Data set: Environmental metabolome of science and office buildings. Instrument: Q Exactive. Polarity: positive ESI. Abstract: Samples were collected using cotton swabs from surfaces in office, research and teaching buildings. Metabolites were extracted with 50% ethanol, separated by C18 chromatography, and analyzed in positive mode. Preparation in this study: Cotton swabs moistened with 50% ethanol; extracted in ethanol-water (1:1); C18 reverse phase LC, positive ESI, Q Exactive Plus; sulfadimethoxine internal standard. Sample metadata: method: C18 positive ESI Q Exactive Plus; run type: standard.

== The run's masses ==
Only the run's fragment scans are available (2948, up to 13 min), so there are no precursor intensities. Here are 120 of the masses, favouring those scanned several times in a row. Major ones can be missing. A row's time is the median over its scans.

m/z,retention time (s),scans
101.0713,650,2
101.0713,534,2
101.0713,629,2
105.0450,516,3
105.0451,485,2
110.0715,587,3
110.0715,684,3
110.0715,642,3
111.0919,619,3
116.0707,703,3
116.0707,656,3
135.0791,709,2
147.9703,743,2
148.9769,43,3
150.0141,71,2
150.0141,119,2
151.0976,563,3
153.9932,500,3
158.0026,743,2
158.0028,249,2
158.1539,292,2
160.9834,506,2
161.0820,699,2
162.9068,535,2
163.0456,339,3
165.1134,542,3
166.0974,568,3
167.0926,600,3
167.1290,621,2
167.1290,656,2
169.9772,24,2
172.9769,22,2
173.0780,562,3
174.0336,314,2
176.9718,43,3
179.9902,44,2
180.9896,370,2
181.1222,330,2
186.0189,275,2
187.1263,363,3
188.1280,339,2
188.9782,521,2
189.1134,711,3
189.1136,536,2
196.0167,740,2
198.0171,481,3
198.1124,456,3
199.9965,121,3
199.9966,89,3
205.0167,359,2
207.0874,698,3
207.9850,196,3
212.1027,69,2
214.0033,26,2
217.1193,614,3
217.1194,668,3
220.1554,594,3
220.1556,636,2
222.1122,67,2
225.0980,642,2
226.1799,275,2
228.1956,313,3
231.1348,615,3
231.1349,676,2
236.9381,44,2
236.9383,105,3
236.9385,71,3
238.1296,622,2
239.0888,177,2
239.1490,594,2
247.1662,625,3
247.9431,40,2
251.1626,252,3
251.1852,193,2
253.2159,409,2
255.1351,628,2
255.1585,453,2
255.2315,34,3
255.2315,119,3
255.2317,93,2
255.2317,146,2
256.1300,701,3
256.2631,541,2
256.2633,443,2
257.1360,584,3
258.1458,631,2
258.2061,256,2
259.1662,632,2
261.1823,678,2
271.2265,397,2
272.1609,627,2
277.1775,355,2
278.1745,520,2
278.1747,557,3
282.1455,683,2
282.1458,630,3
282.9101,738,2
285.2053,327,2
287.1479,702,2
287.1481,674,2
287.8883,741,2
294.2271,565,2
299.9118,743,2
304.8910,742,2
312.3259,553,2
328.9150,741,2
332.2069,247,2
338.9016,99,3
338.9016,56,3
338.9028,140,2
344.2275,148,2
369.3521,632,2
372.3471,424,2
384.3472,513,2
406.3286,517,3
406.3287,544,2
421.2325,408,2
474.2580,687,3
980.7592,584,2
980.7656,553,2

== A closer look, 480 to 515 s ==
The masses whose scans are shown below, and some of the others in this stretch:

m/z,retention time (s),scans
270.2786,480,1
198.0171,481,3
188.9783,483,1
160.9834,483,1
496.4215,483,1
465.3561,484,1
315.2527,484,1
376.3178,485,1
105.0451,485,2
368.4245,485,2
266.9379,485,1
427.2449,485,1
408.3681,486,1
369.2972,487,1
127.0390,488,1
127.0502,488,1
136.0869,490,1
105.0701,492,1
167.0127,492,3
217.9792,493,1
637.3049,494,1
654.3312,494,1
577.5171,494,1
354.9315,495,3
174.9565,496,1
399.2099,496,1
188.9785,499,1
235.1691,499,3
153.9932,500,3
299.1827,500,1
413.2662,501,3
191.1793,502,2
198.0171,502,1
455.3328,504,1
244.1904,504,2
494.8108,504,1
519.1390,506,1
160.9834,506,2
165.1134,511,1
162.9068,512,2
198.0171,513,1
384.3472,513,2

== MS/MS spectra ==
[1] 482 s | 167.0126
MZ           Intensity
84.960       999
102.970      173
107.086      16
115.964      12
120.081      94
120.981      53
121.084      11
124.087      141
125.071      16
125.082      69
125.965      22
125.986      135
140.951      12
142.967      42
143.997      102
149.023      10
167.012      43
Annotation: Probably not a sample metabolite as such: calcium adduct ion, CaC5H7N2O2+.

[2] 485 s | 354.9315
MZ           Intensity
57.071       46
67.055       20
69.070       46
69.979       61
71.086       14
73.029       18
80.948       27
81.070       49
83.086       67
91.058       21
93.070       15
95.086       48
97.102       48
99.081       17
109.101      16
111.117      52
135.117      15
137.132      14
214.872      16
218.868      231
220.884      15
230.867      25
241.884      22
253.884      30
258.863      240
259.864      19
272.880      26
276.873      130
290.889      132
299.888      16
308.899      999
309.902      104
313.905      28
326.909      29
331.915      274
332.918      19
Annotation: Reads as inorganic or metal-containing ion.

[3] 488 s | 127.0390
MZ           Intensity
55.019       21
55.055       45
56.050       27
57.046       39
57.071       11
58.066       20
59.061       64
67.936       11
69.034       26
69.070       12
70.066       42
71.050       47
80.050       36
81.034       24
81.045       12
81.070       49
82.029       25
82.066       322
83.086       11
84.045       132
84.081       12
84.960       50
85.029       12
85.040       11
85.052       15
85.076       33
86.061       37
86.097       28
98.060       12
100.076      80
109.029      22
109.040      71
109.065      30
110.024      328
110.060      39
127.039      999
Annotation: Fragments with one fitting formula: 109.029 C6H5O2+, 82.029 C4H4NO+, 81.034 C5H5O+, 71.050 C4H7O+, 69.034 C4H5O+, 55.055 C4H7+, 55.019 C3H3O+. Formula: undetermined. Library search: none.

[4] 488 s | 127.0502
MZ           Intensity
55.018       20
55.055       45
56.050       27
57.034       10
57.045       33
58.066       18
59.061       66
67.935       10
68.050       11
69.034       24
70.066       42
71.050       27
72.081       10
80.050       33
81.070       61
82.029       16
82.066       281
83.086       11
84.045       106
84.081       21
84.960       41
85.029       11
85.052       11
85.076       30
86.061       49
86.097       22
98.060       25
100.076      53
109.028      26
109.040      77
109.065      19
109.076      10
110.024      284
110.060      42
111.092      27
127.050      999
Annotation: C5H7N2O2+; most likely C5H6N2O2 as [M+H]+. No structure assigned.

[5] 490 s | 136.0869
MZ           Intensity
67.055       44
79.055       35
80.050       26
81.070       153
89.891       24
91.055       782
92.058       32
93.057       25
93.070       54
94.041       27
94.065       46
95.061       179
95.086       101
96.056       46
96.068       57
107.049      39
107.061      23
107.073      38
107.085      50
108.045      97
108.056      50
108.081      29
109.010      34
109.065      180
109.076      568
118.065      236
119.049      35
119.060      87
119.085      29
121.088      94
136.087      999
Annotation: The ion is C7H10N3+.

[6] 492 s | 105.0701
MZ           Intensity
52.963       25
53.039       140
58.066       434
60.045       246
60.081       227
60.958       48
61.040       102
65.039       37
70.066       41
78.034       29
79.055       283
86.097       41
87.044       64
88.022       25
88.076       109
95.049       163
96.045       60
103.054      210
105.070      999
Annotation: The ion is C8H9+. This scan alone may not settle the call.

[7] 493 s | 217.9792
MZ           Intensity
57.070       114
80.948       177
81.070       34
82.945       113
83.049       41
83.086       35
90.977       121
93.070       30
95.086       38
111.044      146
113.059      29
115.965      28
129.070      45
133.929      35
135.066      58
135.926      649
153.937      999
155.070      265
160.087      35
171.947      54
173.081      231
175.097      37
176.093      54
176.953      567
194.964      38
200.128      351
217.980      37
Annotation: Reads as inorganic or metal-containing ion. This scan alone may not settle the call.

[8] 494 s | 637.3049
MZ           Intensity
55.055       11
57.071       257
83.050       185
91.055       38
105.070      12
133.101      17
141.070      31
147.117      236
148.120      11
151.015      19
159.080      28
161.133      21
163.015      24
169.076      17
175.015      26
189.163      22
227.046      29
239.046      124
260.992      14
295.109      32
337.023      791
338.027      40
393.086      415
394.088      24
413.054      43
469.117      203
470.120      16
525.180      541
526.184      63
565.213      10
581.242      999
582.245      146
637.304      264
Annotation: [M+H]+ of C33H50O8P2; best candidate, uncertain: CC(C)(C)c1ccc(OP2(=O)OCC3(CO2)COP(=O)(Oc2ccc(C(C)(C)C)cc2C(C)(C)C)OC3)c(C(C)(C)C)c1. Likely class: Organic phosphoric acids and derivatives.
Possible structures for C33H50O8P2 [M+H]+ (probability):
- CC(C)(C)c1ccc(OP2(=O)OCC3(CO2)COP(=O)(Oc2ccc(C(C)(C)C)cc2C(C)(C)C)OC3)c(C(C)(C)C)c1: 65%
- other: 35%
Peak formulas, by exact mass:
- 57.071 C4H9+
- 83.050 C5H7O+
- 147.117 C11H15+
- 239.046 C11H12O4P+
- 337.023 C11H15O8P2+
- 393.086 C15H23O8P2+
- 413.054 C17H19O8P2+
- 469.117 C21H27O8P2+
- 525.180 C25H35O8P2+
- 581.242 C29H43O8P2+
- 637.304 precursor

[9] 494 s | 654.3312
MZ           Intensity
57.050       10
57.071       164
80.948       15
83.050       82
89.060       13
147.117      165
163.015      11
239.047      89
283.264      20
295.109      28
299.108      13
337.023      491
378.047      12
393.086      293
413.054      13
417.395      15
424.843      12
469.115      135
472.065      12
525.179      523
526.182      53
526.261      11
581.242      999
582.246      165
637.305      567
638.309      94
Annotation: Comes out with scan 8, and the two masses fit one molecule, C33H50O8P2, as [M+H]+ there and [M+NH4]+ here. [M+NH4]+ of C33H50O8P2; best candidate, uncertain: CC(C)(C)c1ccc(OP2(=O)OCC3(CO2)COP(=O)(Oc2ccc(C(C)(C)C)cc2C(C)(C)C)OC3)c(C(C)(C)C)c1. Likely class: Organic phosphoric acids and derivatives.
Possible structures for C33H50O8P2 [M+NH4]+ (probability):
- CC(C)(C)c1ccc(OP2(=O)OCC3(CO2)COP(=O)(Oc2ccc(C(C)(C)C)cc2C(C)(C)C)OC3)c(C(C)(C)C)c1: 65%
- other: 35%
Peak formulas, by exact mass:
- 57.071 C4H9+
- 83.050 C5H7O+
- 147.117 C11H15+
- 239.047 C11H12O4P+
- 337.023 C11H15O8P2+
- 393.086 C15H23O8P2+
- 525.179 C25H35O8P2+
- 581.242 C29H43O8P2+
- 637.305 C33H51O8P2+

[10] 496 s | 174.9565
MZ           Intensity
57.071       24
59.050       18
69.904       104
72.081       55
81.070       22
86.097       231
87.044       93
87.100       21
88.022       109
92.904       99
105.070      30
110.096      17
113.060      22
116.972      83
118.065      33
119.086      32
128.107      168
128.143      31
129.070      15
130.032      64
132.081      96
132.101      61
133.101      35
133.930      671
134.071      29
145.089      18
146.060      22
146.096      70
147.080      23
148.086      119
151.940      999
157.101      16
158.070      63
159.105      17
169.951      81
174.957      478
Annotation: Formula: undetermined. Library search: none.

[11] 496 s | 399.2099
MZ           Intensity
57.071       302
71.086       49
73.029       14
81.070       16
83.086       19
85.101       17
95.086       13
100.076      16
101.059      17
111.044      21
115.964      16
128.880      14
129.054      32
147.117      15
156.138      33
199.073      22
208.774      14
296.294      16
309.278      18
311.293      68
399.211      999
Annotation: Fragments with one fitting formula: 156.138 C9H18NO+, 100.076 C5H10NO+, 85.101 C6H13+, 83.086 C6H11+, 81.070 C6H9+, 71.086 C5H11+, 57.071 C4H9+. Formula candidates: C17H32N2NaO7+ 0.09. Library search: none.

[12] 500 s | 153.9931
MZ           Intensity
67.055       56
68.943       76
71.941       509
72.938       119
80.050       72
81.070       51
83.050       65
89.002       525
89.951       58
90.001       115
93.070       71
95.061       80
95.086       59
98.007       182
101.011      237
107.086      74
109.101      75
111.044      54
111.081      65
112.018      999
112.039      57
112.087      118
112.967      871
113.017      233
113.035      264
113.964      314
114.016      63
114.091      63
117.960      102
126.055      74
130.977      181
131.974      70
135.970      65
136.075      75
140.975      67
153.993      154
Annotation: Formula: undetermined. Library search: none.

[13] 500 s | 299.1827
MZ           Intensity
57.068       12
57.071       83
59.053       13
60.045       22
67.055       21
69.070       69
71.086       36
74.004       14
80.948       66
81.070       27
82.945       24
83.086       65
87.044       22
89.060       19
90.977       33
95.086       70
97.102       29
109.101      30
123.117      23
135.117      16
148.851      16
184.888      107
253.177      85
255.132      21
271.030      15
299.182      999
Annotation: Best ion formula, uncertain: C14H28NaO5+.
Possible structures for C14H28O5 [M+Na]+ (probability):
- 2,3,14-trihydroxytetradecanoic acid, O=C(O)C(O)C(O)CCCCCCCCCCCO: 18%
- other: 82%
Peak formulas, by exact mass:
- 57.071 C4H9+
- 67.055 C5H7+
- 69.070 C5H9+
- 71.086 C5H11+
- 81.070 C6H9+
- 83.086 C6H11+
- 87.044 C4H7O2+
- 89.060 C4H9O2+
- 95.086 C7H11+
- 97.102 C7H13+
- 109.101 C8H13+
- 123.117 C9H15+
- 135.117 C10H15+
- 253.177 C13H26NaO3+
- 299.182 precursor

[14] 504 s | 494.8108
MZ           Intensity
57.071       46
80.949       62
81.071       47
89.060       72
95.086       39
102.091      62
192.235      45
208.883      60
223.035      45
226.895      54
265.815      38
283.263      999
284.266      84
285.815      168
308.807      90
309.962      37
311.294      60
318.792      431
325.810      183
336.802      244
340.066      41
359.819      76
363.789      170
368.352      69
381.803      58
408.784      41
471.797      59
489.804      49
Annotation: Reads as inorganic or metal-containing ion.

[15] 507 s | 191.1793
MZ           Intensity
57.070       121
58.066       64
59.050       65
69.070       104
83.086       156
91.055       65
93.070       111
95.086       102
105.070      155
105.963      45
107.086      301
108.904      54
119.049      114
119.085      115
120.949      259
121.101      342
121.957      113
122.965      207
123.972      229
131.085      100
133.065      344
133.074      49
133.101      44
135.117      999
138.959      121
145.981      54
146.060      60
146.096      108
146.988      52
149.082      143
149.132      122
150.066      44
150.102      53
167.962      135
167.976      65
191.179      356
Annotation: The ion is C14H23+.
Peak formulas, by exact mass:
- 57.070 C4H9+
- 69.070 C5H9+
- 83.086 C6H11+
- 91.055 C7H7+
- 93.070 C7H9+
- 95.086 C7H11+
- 105.070 C8H9+
- 107.086 C8H11+
- 119.085 C9H11+
- 121.101 C9H13+
- 133.101 C10H13+
- 135.117 C10H15+
- 149.132 C11H17+
- 191.179 precursor

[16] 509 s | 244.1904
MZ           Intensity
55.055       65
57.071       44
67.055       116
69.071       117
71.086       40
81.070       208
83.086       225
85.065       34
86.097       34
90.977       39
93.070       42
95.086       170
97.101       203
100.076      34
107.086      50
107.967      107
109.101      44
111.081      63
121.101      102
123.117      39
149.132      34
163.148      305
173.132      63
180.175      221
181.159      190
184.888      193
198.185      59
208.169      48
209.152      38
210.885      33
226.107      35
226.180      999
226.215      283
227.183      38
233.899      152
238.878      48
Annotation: C13H26NO3+; most likely C13H25NO3 as [M+H]+. No structure assigned. Likely class: Fatty Acyls.
Possible structures for C13H25NO3 [M+H]+ (probability):
- 13-amino-13-oxotridecanoic acid, NC(=O)CCCCCCCCCCCC(=O)O (in silico): 21%
- other: 79%
Peak formulas, by exact mass:
- 55.055 C4H7+
- 57.071 C4H9+
- 67.055 C5H7+
- 69.071 C5H9+
- 71.086 C5H11+
- 81.070 C6H9+
- 83.086 C6H11+
- 93.070 C7H9+
- 95.086 C7H11+
- 97.101 C7H13+
- 107.086 C8H11+
- 109.101 C8H13+
- 111.081 C7H11O+
- 121.101 C9H13+
- 163.148 C12H19+
- 173.132 C13H17+
- 180.175 C12H22N+
- 181.159 C12H21O+
- 198.185 C12H24NO+
- 208.169 C13H22NO+
- 226.180 C13H24NO2+

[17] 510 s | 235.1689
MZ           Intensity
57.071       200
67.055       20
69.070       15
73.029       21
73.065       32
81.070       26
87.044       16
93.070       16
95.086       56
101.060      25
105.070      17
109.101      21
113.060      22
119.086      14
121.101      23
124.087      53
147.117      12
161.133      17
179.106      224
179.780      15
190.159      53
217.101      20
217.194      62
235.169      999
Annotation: C15H23O2+; most likely C15H22O2 as [M+H]+. No structure assigned.
Possible structures for C15H22O2 [M+H]+ (probability):
- 3,5-Ditert-butyl-4-hydroxybenzaldehyde, CC(C)(C)c1cc(C=O)cc(C(C)(C)C)c1O: 15%
- 3,5-Di-tert-butylbenzoic acid, CC(C)(C)c1cc(C(=O)O)cc(C(C)(C)C)c1: 4%
- other: 81%
Peak formulas, by exact mass:
- 57.071 C4H9+
- 67.055 C5H7+
- 69.070 C5H9+
- 73.029 C3H5O2+
- 73.065 C4H9O+
- 81.070 C6H9+
- 87.044 C4H7O2+
- 93.070 C7H9+
- 95.086 C7H11+
- 101.060 C5H9O2+
- 105.070 C8H9+
- 109.101 C8H13+
- 113.060 C6H9O2+
- 119.086 C9H11+
- 121.101 C9H13+
- 147.117 C11H15+
- 161.133 C12H17+
- 179.106 C11H15O2+
- 235.169 precursor

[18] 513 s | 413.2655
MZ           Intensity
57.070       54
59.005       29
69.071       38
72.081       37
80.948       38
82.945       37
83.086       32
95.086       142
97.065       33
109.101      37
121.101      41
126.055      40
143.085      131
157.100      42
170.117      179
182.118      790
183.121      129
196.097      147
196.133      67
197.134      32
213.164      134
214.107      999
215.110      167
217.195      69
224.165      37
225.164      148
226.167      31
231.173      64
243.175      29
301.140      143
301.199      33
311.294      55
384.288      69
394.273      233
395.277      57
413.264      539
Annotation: Fragments with one fitting formula: 143.085 C11H11+, 95.086 C7H11+, 57.070 C4H9+. Formula: undetermined. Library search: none.

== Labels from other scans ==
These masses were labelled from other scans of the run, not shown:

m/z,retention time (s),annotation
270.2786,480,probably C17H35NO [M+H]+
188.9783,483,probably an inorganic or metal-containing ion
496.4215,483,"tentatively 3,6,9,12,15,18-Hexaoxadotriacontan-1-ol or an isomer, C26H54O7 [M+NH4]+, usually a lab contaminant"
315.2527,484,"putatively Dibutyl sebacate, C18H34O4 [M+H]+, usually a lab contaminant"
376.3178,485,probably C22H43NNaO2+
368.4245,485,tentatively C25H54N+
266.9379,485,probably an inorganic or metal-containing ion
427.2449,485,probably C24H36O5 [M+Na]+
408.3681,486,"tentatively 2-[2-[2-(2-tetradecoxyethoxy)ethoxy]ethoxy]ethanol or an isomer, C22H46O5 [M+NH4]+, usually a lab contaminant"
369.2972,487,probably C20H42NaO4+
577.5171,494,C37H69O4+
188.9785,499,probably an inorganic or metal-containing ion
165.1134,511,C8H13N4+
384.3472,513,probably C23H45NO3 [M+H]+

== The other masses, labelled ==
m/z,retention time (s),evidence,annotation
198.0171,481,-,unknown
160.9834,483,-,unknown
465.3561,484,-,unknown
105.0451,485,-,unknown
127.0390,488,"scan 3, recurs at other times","unknown (perhaps background, or a peak's tail)"
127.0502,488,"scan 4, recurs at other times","probably C5H6N2O2 [M+H]+ (perhaps background, or a peak's tail)"
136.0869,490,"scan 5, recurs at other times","probably C7H10N3+ (perhaps background, or a peak's tail)"
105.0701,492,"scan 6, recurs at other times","probably C8H9+ (perhaps background, or a peak's tail)"
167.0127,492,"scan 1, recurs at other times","probably a calcium adduct ion (perhaps background, or a peak's tail)"
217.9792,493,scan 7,probably an inorganic or metal-containing ion
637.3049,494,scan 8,"tentatively CC(C)(C)c1ccc(OP2(=O)OCC3(CO2)COP(=O)(Oc2ccc(C(C)(C)C)cc2C(C)(C)C)OC3)c(C(C)(C)C)c1, C33H50O8P2 [M+H]+, usually a lab contaminant"
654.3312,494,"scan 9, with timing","probably [M+NH4]+ of the molecule that gives 637.3049 (C33H50O8P2), usually a lab contaminant"
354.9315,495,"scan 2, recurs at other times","probably an inorganic or metal-containing ion (perhaps background, or a peak's tail)"
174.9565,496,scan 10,unknown
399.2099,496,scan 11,unknown
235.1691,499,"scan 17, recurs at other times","probably C15H22O2 [M+H]+ (perhaps background, or a peak's tail)"
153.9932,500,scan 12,unknown
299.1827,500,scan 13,tentatively C14H28NaO5+
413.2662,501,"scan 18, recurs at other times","unknown (perhaps background, or a peak's tail)"
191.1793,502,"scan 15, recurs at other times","C14H23+ (perhaps background, or a peak's tail)"
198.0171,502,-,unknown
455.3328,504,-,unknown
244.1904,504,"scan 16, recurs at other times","probably C13H25NO3 [M+H]+ (perhaps background, or a peak's tail)"
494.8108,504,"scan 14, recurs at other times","probably an inorganic or metal-containing ion (perhaps background, or a peak's tail)"
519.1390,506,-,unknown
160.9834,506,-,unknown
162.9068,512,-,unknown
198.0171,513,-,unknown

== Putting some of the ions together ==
- At 494 s, 2 masses probably come from one molecule, tentatively CC(C)(C)c1ccc(OP2(=O)OCC3(CO2)COP(=O)(Oc2ccc(C(C)(C)C)cc2C(C)(C)C)OC3)c(C(C)(C)C)c1 (C33H50O8P2), usually a lab contaminant: 637.3049 [M+H]+ and 654.3312 [M+NH4]+.